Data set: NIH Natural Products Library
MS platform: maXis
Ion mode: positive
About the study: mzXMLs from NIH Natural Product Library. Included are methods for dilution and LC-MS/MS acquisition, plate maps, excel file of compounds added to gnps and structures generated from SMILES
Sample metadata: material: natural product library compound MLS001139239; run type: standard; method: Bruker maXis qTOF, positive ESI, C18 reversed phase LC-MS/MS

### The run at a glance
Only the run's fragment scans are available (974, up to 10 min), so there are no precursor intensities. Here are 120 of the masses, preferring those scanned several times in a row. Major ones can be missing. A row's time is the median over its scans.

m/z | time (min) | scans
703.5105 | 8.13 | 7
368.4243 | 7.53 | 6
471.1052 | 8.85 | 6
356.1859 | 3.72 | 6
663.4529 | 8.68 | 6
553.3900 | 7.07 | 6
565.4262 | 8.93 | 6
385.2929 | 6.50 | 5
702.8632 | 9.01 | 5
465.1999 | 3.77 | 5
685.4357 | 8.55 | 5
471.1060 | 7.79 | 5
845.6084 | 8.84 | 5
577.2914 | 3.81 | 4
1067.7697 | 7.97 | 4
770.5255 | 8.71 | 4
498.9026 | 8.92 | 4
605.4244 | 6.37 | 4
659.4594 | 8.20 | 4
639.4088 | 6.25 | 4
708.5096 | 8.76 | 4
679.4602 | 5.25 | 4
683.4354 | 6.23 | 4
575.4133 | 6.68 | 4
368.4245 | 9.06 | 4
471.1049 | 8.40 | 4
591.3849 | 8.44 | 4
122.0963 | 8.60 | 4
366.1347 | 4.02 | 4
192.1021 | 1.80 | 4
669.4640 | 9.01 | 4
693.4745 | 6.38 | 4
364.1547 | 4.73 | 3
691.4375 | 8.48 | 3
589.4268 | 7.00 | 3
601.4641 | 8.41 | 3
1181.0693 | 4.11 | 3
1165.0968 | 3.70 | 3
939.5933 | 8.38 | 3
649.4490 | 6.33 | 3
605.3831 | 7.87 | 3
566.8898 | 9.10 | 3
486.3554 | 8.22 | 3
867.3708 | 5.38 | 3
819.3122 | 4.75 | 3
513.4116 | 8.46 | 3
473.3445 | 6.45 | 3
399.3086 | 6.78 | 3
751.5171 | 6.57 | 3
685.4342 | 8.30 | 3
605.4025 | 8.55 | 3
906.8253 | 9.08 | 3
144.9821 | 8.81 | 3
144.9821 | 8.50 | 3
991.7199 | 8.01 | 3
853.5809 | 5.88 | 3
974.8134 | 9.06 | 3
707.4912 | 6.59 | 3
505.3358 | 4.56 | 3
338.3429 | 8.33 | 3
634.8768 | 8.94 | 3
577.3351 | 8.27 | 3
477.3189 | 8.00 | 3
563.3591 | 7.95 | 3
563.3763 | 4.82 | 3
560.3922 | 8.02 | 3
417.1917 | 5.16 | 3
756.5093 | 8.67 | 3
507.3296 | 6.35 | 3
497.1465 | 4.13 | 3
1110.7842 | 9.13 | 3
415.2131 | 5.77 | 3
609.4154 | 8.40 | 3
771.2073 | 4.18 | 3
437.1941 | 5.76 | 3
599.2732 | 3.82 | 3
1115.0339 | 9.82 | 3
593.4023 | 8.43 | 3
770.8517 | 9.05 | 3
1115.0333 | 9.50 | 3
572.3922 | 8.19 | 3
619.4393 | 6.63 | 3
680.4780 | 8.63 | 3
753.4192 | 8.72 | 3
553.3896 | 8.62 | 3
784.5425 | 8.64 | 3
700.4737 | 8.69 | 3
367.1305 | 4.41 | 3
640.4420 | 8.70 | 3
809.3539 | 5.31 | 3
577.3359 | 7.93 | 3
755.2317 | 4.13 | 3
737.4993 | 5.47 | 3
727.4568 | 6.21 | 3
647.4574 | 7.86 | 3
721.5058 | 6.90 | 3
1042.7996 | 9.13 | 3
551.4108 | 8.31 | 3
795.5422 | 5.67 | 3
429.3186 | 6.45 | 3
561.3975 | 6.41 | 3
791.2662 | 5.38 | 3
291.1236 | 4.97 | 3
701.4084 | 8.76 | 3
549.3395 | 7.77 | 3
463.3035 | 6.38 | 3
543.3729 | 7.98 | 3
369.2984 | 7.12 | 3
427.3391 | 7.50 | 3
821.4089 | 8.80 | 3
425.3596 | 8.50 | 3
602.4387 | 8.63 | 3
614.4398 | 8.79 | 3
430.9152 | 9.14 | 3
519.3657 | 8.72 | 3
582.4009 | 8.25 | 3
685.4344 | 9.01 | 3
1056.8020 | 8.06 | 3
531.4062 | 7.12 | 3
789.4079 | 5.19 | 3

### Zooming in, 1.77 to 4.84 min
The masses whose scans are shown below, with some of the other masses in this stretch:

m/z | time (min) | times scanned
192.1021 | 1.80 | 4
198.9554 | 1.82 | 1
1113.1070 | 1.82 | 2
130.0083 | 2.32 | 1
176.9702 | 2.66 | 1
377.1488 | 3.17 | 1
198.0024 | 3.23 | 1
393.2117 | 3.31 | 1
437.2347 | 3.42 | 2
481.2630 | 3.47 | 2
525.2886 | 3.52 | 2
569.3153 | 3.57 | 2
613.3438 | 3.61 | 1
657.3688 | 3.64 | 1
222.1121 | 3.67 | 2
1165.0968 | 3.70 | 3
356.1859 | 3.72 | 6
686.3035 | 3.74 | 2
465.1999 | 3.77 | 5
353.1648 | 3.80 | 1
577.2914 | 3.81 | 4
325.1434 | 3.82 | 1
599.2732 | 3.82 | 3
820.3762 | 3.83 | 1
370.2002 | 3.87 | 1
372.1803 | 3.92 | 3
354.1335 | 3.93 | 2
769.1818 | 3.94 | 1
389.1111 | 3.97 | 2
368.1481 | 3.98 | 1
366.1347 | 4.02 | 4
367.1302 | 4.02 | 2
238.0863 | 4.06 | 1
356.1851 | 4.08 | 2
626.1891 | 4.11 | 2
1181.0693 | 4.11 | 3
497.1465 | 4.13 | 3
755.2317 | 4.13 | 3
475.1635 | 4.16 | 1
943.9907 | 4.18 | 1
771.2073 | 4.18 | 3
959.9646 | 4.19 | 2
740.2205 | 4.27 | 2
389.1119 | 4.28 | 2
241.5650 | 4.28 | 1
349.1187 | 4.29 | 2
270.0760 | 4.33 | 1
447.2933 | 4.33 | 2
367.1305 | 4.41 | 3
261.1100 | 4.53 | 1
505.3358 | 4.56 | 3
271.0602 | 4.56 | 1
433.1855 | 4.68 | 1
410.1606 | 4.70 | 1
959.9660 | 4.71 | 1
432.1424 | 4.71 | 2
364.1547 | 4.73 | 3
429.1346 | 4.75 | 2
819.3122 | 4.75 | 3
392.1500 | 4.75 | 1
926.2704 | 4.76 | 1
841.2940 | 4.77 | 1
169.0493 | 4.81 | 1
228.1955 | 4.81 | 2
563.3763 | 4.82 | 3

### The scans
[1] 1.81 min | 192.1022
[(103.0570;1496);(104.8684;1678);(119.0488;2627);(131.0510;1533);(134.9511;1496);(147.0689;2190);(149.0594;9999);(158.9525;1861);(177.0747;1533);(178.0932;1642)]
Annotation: Tentative composition C11H14NO2+. Much of the strong signal is not assigned to this ion.

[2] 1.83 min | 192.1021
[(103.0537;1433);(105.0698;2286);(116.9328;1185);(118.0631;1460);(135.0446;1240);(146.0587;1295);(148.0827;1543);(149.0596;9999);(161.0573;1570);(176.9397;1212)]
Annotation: [M+H]+ of Hydrohydrastinine (C11H13NO2); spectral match. O1COc2cc3c(cc21)CN(C)CC3. Belongs to Organoheterocyclic compounds > Tetrahydroisoquinolines.
Peak assignments: 103.0537: C8H7+ (C3H7NO2 lost); 105.0698: C8H9+ (C3H5NO2 lost); 135.0446: C8H7O2+ methylenedioxybenzyl or methoxybenzoyl; 146.0587: C9H8NO+ (C2H6O lost); 149.0596: C9H9O2+ (C2H5N lost)

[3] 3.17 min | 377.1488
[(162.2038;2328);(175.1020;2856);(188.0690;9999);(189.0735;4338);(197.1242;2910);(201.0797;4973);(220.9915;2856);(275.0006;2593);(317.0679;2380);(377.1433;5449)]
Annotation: Ranked ion formulas (unconfirmed): C20H20F3N2O2+ 0.17.

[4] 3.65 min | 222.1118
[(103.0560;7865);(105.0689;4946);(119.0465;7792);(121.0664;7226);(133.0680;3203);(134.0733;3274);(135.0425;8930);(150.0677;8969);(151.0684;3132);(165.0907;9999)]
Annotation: [M+H]+ of C12H15NO3; best candidate, uncertain: N-methylcorydaldine, COc1cc2c(cc1OC)C(=O)N(C)CC2. Likely class: Isoquinolines and derivatives.
Chance of each structure for C12H15NO3 [M+H]+: 52% N-methylcorydaldine, COc1cc2c(cc1OC)C(=O)N(C)CC2; 48% none of these
Peak assignments: 103.0560: C8H7+; 105.0689: C8H9+; 121.0664: C8H9O+; 165.0907: C10H13O2+ (C2H3NO lost)

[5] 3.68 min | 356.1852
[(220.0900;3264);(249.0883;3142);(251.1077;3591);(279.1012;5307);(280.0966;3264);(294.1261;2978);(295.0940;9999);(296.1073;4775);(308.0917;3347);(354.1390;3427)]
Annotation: Composition C21H26NO4+; not identified further. Much of the strong signal is not assigned to this ion.

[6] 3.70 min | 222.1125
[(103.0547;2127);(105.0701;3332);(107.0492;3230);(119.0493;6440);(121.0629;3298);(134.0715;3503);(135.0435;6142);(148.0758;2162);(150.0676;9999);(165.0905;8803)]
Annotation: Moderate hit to N-methylcorydaldine, N1(C)CCc2cc(OC)c(OC)cc2C1=O; C12H15NO3 as [M+H]+. The formula is firmer than the structure. Compound class: Isoquinolines and derivatives.
Peak assignments: 103.0547: C8H7+; 105.0701: C8H9+; 107.0492: C7H7O+; 119.0493: C8H7O+; 135.0435: C8H7O2+ (C4H9NO lost); 148.0758: C9H10NO+ (C3H6O2 lost); 165.0905: C10H13O2+ (C2H3NO lost)

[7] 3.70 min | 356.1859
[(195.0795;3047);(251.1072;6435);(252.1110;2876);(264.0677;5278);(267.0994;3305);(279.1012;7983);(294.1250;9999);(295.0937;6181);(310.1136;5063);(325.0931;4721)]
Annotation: Composition C21H26NO4+; not identified further. Much of the strong signal is not assigned to this ion.

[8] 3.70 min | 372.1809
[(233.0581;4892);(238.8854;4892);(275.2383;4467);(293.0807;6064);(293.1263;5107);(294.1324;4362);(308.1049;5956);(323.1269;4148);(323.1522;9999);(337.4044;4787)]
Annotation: Tentative composition C21H26NO5+. Much of the strong signal is not assigned to this ion.

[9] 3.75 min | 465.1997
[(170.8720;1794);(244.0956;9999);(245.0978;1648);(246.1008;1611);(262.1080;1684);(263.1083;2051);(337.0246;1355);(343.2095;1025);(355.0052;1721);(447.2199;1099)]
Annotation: [2M+Na]+ of C12H15NO3; best candidate, uncertain: N-methylcorydaldine, COc1cc2c(cc1OC)C(=O)N(C)CC2. Likely class: Isoquinolines and derivatives. Another ion of the same compound would help confirm this.
Peak assignments: 263.1083: C18H15O2+

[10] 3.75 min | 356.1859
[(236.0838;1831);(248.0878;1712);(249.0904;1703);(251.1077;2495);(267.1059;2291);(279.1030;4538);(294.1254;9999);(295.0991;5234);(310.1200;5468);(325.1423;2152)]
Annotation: Composition C21H26NO4+; not identified further. Likely class: Aporphines.
Peak assignments: 251.1077: C17H15O2+; 279.1030: C18H15O3+; 325.1423: C20H21O4+ (CH5N lost)

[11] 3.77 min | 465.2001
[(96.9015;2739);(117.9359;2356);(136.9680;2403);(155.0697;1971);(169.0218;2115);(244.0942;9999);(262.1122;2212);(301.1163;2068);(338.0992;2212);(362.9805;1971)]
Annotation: [2M+Na]+ of C12H15NO3; best candidate, uncertain: N-methylcorydaldine, COc1cc2c(cc1OC)C(=O)N(C)CC2. Likely class: Isoquinolines and derivatives. Another ion of the same compound would help confirm this.
Peak assignments: 169.0218: C4H6N2NaO4+; 244.0942: C12H15NNaO3+

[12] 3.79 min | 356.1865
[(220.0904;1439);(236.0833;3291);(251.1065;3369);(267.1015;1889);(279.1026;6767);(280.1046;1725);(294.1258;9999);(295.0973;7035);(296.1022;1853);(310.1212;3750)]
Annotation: [M+H]+ of Glaucine (C21H25NO4); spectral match. COc1cc2c(cc1OC)-c1c(OC)c(OC)cc3c1C(C2)N(C)CC3. Belongs to Aporphines.
Peak assignments: 251.1065: C17H15O2+; 267.1015: C17H15O3+ (C4H11NO lost); 279.1026: C18H15O3+

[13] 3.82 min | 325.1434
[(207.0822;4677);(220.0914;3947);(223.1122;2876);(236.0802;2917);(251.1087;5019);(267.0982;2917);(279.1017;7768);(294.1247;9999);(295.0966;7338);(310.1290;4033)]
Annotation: C20H21O4+; most likely C20H20O4 as [M+H]+. No structure assigned.
Peak assignments: 207.0822: C15H11O+; 223.1122: C16H15O+; 251.1087: C17H15O2+ (C3H6O2 lost); 279.1017: C18H15O3+ (C2H6O lost); 295.0966: C18H15O4+ (C2H6 lost)

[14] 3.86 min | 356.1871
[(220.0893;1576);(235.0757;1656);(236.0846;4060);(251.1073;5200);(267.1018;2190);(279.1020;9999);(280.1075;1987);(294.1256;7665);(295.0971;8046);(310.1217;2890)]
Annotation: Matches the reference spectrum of Glaucine. Formula C21H25NO4, ion [M+H]+, structure COc1cc2c(cc1OC)-c1c(OC)c(OC)cc3c1C(C2)N(C)CC3. Stereochemistry is not determined. Compound class: Alkaloids and derivatives / Aporphines.
Peak assignments: 251.1073: C17H15O2+; 267.1018: C17H15O3+ (C4H11NO lost); 279.1020: C18H15O3+

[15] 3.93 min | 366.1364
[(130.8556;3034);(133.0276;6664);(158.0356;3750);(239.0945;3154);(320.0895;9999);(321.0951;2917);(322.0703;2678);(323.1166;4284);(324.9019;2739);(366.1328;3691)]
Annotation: Composition C21H20NO5+; not identified further. This scan alone may not settle the call.

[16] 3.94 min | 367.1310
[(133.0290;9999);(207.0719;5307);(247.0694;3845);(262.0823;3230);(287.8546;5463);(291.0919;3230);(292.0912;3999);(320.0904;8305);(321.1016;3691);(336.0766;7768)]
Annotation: [M+H]+ of C20H18N2O5; probably COc1cccc(NC(=O)C2CCC(=O)N2C2OC(=O)c3ccccc32)c1 or a near isomer. Likely class: Carboxylic acids and derivatives. This scan alone may not settle the call.
Chance of each structure for C20H18N2O5 [M+H]+: 42% COc1cccc(NC(=O)C2CCC(=O)N2C2OC(=O)c3ccccc32)c1; 12% COc1ccc(NC(=O)C2CCC(=O)N2C2OC(=O)c3ccccc32)cc1; 3% COc1ccccc1NC(=O)C1CCC(=O)N1C1OC(=O)c2ccccc21 (in silico); 43% none of these
Peak assignments: 133.0290: C8H5O2+; 247.0694: C12H11N2O4+; 320.0904: C19H14NO4+ (CH5NO lost)

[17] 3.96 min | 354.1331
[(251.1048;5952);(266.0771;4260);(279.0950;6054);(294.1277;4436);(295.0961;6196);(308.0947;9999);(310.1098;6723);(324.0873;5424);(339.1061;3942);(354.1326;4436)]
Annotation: Composition C20H20NO5+; not identified further.
Peak assignments: 251.1048: C17H15O2+; 295.0961: C18H15O4+ (C2H5NO lost); 308.0947: C18H14NO4+ (C2H6O lost); 310.1098: C18H16NO4+ (C2H4O lost); 324.0873: C18H14NO5+ (C2H6 lost); 354.1326: C20H20NO5+ (precursor)

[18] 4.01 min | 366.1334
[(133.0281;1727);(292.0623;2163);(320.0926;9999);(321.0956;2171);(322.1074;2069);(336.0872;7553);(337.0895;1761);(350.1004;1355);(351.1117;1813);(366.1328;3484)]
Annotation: C21H20NO5+; most likely C21H19NO5 as [M+H]+. No structure assigned.
Peak assignments: 133.0281: C8H5O2+; 292.0623: C17H10NO4+ (C4H10O lost); 320.0926: C19H14NO4+ (C2H6O lost); 322.1074: C19H16NO4+ (C2H4O lost); 336.0872: C19H14NO5+ (C2H6 lost); 350.1004: C20H16NO5+ (CH4 lost); 366.1328: C21H20NO5+ (precursor)

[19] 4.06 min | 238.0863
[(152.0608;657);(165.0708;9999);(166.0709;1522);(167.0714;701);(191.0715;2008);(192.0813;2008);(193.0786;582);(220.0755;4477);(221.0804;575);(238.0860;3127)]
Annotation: Composition C15H12NO2+; not identified further. Likely class: Quinolines and derivatives.
Peak assignments: 165.0708: C13H9+ (C2H3NO2 lost); 192.0813: C14H10N+ (CH2O2 lost); 220.0755: C15H10NO+ (H2O lost); 238.0860: C15H12NO2+ (precursor)

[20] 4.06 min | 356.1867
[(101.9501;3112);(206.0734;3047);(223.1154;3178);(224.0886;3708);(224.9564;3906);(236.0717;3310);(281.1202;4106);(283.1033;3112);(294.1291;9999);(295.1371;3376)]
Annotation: Tentative composition C21H26NO4+. Much of the strong signal is not assigned to this ion.

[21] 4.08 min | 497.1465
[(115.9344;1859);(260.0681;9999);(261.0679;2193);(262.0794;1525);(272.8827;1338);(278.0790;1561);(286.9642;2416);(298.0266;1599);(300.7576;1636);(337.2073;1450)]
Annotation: [2M+Na]+ of C15H11NO2; best candidate, uncertain: Viridicatin, Oc1nc2ccccc2c(-c2ccccc2)c1O. Likely class: Quinolines and derivatives. Another ion of the same compound would help confirm this.
Peak assignments: 260.0681: C15H11NNaO2+

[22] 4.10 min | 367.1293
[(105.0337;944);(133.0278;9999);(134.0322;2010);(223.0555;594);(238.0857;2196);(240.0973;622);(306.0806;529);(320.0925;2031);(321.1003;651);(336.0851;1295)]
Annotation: [M+H]+ of C20H18N2O5; best candidate, uncertain: COc1cccc(NC(=O)C2CCC(=O)N2C2OC(=O)c3ccccc32)c1. Likely class: Carboxylic acids and derivatives.
Chance of each structure for C20H18N2O5 [M+H]+: 52% COc1cccc(NC(=O)C2CCC(=O)N2C2OC(=O)c3ccccc32)c1; 15% COc1ccc(NC(=O)C2CCC(=O)N2C2OC(=O)c3ccccc32)cc1; 4% COc1ccccc1NC(=O)C1CCC(=O)N1C1OC(=O)c2ccccc21 (in silico); 29% none of these
Peak assignments: 105.0337: C7H5O+; 133.0278: C8H5O2+; 238.0857: C15H12NO2+; 306.0806: C18H12NO4+ (C2H7NO lost); 320.0925: C19H14NO4+ (CH5NO lost); 336.0851: C19H14NO5+ (CH5N lost)

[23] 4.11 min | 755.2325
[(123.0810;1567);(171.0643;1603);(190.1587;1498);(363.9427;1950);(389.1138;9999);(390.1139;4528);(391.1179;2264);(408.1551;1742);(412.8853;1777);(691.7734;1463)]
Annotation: [2M+Na]+ of C20H18N2O5; probably COc1cccc(NC(=O)C2CCC(=O)N2C2OC(=O)c3ccccc32)c1 or a near isomer. Likely class: Carboxylic acids and derivatives. Another ion of the same compound would help confirm this.
Peak assignments: 123.0810: C8H11O+

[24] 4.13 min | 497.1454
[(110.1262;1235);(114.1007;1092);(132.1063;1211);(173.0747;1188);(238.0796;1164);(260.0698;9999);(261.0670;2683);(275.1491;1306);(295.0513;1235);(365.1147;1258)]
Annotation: [2M+Na]+ of C15H11NO2; best candidate, uncertain: Viridicatin, Oc1nc2ccccc2c(-c2ccccc2)c1O. Likely class: Quinolines and derivatives. Another ion of the same compound would help confirm this.

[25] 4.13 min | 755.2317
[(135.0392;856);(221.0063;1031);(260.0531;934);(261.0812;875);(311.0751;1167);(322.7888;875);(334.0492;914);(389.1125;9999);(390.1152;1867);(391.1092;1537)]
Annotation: [2M+Na]+ of C20H18N2O5; probably COc1cccc(NC(=O)C2CCC(=O)N2C2OC(=O)c3ccccc32)c1 or a near isomer. Likely class: Carboxylic acids and derivatives. Another ion of the same compound would help confirm this.
Peak assignments: 135.0392: C3H7N2O4+

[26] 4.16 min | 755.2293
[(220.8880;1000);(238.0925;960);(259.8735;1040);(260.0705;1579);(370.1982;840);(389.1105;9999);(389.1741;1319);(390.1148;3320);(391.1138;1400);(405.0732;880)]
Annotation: [2M+Na]+ of C20H18N2O5; probably COc1cccc(NC(=O)C2CCC(=O)N2C2OC(=O)c3ccccc32)c1 or a near isomer. Likely class: Carboxylic acids and derivatives. Another ion of the same compound would help confirm this.
Peak assignments: 238.0925: C8H16NO7+

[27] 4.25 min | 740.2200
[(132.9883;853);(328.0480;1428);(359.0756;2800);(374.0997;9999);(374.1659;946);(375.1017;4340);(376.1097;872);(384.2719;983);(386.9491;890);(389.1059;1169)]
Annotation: Ranked ion formulas (unconfirmed): C36H38NO16+ 0.15.

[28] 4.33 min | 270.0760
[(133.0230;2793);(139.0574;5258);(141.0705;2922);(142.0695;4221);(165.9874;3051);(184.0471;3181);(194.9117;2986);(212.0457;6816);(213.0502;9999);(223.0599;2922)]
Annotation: Tentative composition C15H12NO4+. Much of the strong signal is not assigned to this ion.

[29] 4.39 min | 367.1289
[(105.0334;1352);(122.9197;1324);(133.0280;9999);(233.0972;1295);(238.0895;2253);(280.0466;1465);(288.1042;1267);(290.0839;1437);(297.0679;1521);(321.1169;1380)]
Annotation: Ranked ion formulas (unconfirmed): C20H19N2O5+ 0.26. Neutral losses: C5H7NO3 to 238.0895.

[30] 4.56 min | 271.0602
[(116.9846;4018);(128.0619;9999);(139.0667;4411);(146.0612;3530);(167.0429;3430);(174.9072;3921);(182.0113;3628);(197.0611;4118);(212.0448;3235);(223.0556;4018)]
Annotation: Tentative composition C15H11O5+. Much of the strong signal is not assigned to this ion.

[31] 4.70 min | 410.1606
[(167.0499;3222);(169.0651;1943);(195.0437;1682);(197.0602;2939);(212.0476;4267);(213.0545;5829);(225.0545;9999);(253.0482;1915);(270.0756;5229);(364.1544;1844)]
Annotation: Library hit: O=C(COc1ccc2c(c1)oc(=O)c1ccccc12)NCC1CCC(C(=O)O)CC1; C23H23NO6; [M+H]+. No standard was run, so an isomer is possible. (Phenylpropanoids and polyketides > Coumarins and derivatives).
Peak assignments: 167.0499: C12H7O+; 169.0651: C12H9O+; 195.0437: C13H7O2+ (piece *c1ccc2c(c1)oc(=O)c1ccccc12); 197.0602: C13H9O2+ (piece *c1ccc2c(c1)oc(=O)c1ccccc12); 213.0545: C13H9O3+ (piece *Oc1ccc2c(c1)oc(=O)c1ccccc12); 225.0545: C14H9O3+ (piece *COc1ccc2c(c1)oc(=O)c1ccccc12); 253.0482: C15H9O4+ (piece *C(=O)COc1ccc2c(c1)oc(=O)c1ccccc12); 270.0756: C15H12NO4+ (piece *NC(=O)COc1ccc2c(c1)oc(=O)c1ccccc12); 364.1544: C22H22NO4+ (CH2O2 lost)

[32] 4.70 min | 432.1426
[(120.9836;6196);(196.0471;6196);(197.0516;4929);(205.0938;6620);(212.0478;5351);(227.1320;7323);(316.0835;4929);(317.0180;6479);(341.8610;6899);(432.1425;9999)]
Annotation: Comes out with scan 31, and the two masses fit one molecule, C23H23NO6, as [M+H]+ there and [M+Na]+ here. [M+Na]+ of C23H23NO6; best candidate, uncertain: O=C(COc1ccc2c(c1)oc(=O)c1ccccc12)NCC1CCC(C(=O)O)CC1. Likely class: Coumarins and derivatives. Another ion of the same compound would help confirm this.

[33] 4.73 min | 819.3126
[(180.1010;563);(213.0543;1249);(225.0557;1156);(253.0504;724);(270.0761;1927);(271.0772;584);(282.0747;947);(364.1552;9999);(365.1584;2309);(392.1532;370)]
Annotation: [2M+H]+ of C23H23NO6; best candidate, uncertain: O=C(COc1ccc2c(c1)oc(=O)c1ccccc12)NCC1CCC(C(=O)O)CC1. Another ion of the same compound would help confirm this.
Peak assignments: 180.1010: C10H14NO2+; 213.0543: C13H9O3+; 225.0557: C14H9O3+; 253.0504: C15H9O4+; 270.0761: C15H12NO4+; 364.1552: C22H22NO4+

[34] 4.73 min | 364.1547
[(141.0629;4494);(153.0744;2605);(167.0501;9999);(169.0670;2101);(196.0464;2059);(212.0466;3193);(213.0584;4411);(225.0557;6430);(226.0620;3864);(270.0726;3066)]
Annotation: Tentative composition C22H22NO4+. Much of the strong signal is not assigned to this ion.

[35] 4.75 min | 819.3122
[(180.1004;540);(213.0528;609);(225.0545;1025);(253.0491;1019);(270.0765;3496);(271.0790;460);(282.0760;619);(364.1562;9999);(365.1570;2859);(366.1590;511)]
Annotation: Tentatively O=C(COc1ccc2c(c1)oc(=O)c1ccccc12)NCC1CCC(C(=O)O)CC1 or a related isomer (C23H23NO6, [2M+H]+). Another ion of the same compound would help confirm this.
Peak assignments: 225.0545: C14H9O3+; 270.0765: C15H12NO4+; 282.0760: C16H12NO4+; 364.1562: C22H22NO4+

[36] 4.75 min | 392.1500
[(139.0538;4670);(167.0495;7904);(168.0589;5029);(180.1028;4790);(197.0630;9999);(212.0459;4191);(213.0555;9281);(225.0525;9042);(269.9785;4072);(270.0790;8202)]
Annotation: Composition C23H22NO5+; not identified further.
Peak assignments: 139.0538: C11H7+; 167.0495: C12H7O+; 180.1028: C10H14NO2+; 213.0555: C13H9O3+; 270.0790: C15H12NO4+

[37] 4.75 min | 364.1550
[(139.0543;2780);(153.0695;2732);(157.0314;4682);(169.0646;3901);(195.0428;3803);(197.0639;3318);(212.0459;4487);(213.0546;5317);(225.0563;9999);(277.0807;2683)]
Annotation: Tentative composition C22H22NO4+.
Peak assignments: 139.0543: C11H7+; 153.0695: C12H9+; 169.0646: C12H9O+; 195.0428: C13H7O2+; 213.0546: C13H9O3+; 225.0563: C14H9O3+

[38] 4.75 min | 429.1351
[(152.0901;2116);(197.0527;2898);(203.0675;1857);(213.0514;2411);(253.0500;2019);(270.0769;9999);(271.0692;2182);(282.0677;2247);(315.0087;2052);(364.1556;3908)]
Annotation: Ranked ion formulas (unconfirmed): C19H26KN4O3S+ 0.71. If right, neutral C19H26N4O3S, [M+K]+. Assuming C19H26KN4O3S+: assigned product ions: 271.0692 C13H16KN2S+, 197.0527 C7H14KN2S+.

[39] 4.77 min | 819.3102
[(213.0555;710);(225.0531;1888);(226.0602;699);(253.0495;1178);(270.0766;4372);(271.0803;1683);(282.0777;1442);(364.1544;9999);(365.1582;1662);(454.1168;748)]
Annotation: Tentatively O=C(COc1ccc2c(c1)oc(=O)c1ccccc12)NCC1CCC(C(=O)O)CC1 or a related isomer (C23H23NO6, [2M+H]+). Another ion of the same compound would help confirm this.
Peak assignments: 213.0555: C13H9O3+; 253.0495: C15H9O4+; 270.0766: C15H12NO4+; 282.0777: C16H12NO4+; 364.1544: C22H22NO4+; 454.1168: C23H20NO9+

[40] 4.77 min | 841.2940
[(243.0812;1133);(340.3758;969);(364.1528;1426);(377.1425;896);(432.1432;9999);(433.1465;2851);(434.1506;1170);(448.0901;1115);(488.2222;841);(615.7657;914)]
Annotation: Comes out with scan 31, and together they fit one molecule, C23H23NO6, as [M+H]+ there and [2M+Na]+ here. [2M+Na]+ of C23H23NO6; best candidate, uncertain: O=C(COc1ccc2c(c1)oc(=O)c1ccccc12)NCC1CCC(C(=O)O)CC1. Likely class: Coumarins and derivatives. Another ion of the same compound would help confirm this.

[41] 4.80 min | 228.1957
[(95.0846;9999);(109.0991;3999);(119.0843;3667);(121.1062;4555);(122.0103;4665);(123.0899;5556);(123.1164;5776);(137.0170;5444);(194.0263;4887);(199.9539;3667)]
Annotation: Tentative composition C13H26NO2+. Much of the strong signal is not assigned to this ion.

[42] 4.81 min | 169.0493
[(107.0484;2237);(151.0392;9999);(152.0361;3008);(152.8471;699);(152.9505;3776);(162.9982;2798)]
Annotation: C8H9O4+; most likely C8H8O4 as [M+H]+. No structure assigned.
Chance of each structure for C8H8O4 [M+H]+: 36% 5-methoxysalicylic acid, COc1ccc(O)c(C(=O)O)c1; 3% 2-methoxy-6-oxocyclohexa-1,3-diene-1-carboxylic acid, COC1=C(C(=O)O)C(=O)CC=C1; 61% none of these
Peak assignments: 107.0484: C7H7O+ (CH2O3 lost); 151.0392: C8H7O3+ (H2O lost)

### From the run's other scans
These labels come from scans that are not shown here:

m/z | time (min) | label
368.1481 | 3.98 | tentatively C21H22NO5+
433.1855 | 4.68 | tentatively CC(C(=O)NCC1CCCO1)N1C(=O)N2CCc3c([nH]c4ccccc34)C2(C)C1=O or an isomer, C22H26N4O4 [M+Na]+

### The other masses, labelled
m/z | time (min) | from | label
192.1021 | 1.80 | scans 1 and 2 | putatively Hydrohydrastinine, C11H13NO2 [M+H]+
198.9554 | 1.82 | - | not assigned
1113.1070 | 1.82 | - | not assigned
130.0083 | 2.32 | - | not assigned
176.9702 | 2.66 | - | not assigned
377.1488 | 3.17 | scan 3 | not assigned
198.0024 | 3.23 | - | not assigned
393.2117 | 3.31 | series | likely an ethoxylated polymer, one of a series with steps of C2H4O
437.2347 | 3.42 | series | likely an ethoxylated polymer, one of a series with steps of C2H4O
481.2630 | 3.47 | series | likely an ethoxylated polymer, one of a series with steps of C2H4O
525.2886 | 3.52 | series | likely an ethoxylated polymer, one of a series with steps of C2H4O
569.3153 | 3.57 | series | likely an ethoxylated polymer, one of a series with steps of C2H4O
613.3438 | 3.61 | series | likely an ethoxylated polymer, one of a series with steps of C2H4O
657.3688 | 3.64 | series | likely an ethoxylated polymer, one of a series with steps of C2H4O
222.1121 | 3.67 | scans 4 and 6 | tentatively N-methylcorydaldine, C12H15NO3 [M+H]+
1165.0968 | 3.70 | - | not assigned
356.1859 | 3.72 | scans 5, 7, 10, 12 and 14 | putatively Glaucine, C21H25NO4 [M+H]+
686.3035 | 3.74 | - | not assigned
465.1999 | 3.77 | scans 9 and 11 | tentatively N-methylcorydaldine, C12H15NO3 [2M+Na]+
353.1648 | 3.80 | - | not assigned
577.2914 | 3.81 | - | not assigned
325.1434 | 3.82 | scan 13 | probably C20H20O4 [M+H]+
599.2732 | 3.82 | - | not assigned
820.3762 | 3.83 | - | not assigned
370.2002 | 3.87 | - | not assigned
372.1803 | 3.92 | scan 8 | tentatively C21H26NO5+ (the spectrum may be mixed)
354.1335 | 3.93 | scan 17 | C20H20NO5+
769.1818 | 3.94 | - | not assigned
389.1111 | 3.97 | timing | probably [M+Na]+ of the molecule that gives 367.1302 (C20H18N2O5)
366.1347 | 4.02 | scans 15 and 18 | probably C21H19NO5 [M+H]+
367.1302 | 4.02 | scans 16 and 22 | likely COc1cccc(NC(=O)C2CCC(=O)N2C2OC(=O)c3ccccc32)c1 or an isomer, C20H18N2O5 [M+H]+
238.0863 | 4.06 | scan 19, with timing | probably [M+H]+ of the molecule that gives 497.1465 (tentatively Viridicatin)
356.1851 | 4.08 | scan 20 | tentatively C21H26NO4+ (the spectrum may be mixed)
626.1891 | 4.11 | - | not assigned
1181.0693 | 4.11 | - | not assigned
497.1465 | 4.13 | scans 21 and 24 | tentatively Viridicatin, C15H11NO2 [2M+Na]+
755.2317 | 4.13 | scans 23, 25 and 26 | likely COc1cccc(NC(=O)C2CCC(=O)N2C2OC(=O)c3ccccc32)c1 or an isomer, C20H18N2O5 [2M+Na]+
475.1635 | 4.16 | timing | probably [2M+H]+ of the molecule that gives 497.1465 (tentatively Viridicatin)
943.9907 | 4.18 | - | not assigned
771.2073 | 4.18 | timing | probably [2M+K]+ of the molecule that gives 755.2317 (C20H18N2O5)
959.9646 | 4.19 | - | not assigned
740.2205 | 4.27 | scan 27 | not assigned
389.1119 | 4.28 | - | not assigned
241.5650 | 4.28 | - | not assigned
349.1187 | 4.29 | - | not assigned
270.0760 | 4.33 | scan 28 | tentatively C15H12NO4+ (the spectrum may be mixed)
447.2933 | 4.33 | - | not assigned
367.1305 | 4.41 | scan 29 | not assigned
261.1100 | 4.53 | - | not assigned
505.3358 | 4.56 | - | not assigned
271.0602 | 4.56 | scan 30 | tentatively C15H11O5+ (the spectrum may be mixed)
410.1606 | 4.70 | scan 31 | putatively O=C(COc1ccc2c(c1)oc(=O)c1ccccc12)NCC1CCC(C(=O)O)CC1, C23H23NO6 [M+H]+
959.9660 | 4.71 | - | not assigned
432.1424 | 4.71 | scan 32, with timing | probably [M+Na]+ of the molecule that gives 410.1606 (C23H23NO6)
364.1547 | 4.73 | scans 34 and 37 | tentatively C22H22NO4+ (the spectrum may be mixed)
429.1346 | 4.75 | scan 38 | not assigned
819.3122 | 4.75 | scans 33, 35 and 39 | tentatively O=C(COc1ccc2c(c1)oc(=O)c1ccccc12)NCC1CCC(C(=O)O)CC1, C23H23NO6 [2M+H]+
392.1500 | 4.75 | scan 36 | C23H22NO5+
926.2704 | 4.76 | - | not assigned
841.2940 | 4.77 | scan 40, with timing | probably [2M+Na]+ of the molecule that gives 410.1606 (C23H23NO6)
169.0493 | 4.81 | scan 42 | probably C8H8O4 [M+H]+
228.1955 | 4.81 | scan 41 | tentatively C13H26NO2+ (the spectrum may be mixed)
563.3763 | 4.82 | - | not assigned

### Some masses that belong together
- At 4.02 min, 2 masses probably come from one molecule, likely COc1cccc(NC(=O)C2CCC(=O)N2C2OC(=O)c3ccccc32)c1 or an isomer (C20H18N2O5): 367.1302 [M+H]+ and 389.1111 [M+Na]+.
- At 4.13 min, 3 masses probably come from one molecule, tentatively Viridicatin (C15H11NO2): 497.1465 [2M+Na]+, 238.0863 [M+H]+ and 475.1635 [2M+H]+.
- At 4.13 min, 2 masses probably come from one molecule, likely COc1cccc(NC(=O)C2CCC(=O)N2C2OC(=O)c3ccccc32)c1 or an isomer (C20H18N2O5): 755.2317 [2M+Na]+ and 771.2073 [2M+K]+.
- At 4.70 min, 3 masses probably come from one molecule, putatively O=C(COc1ccc2c(c1)oc(=O)c1ccccc12)NCC1CCC(C(=O)O)CC1 (C23H23NO6): 410.1606 [M+H]+, 432.1424 [M+Na]+ and 841.2940 [2M+Na]+.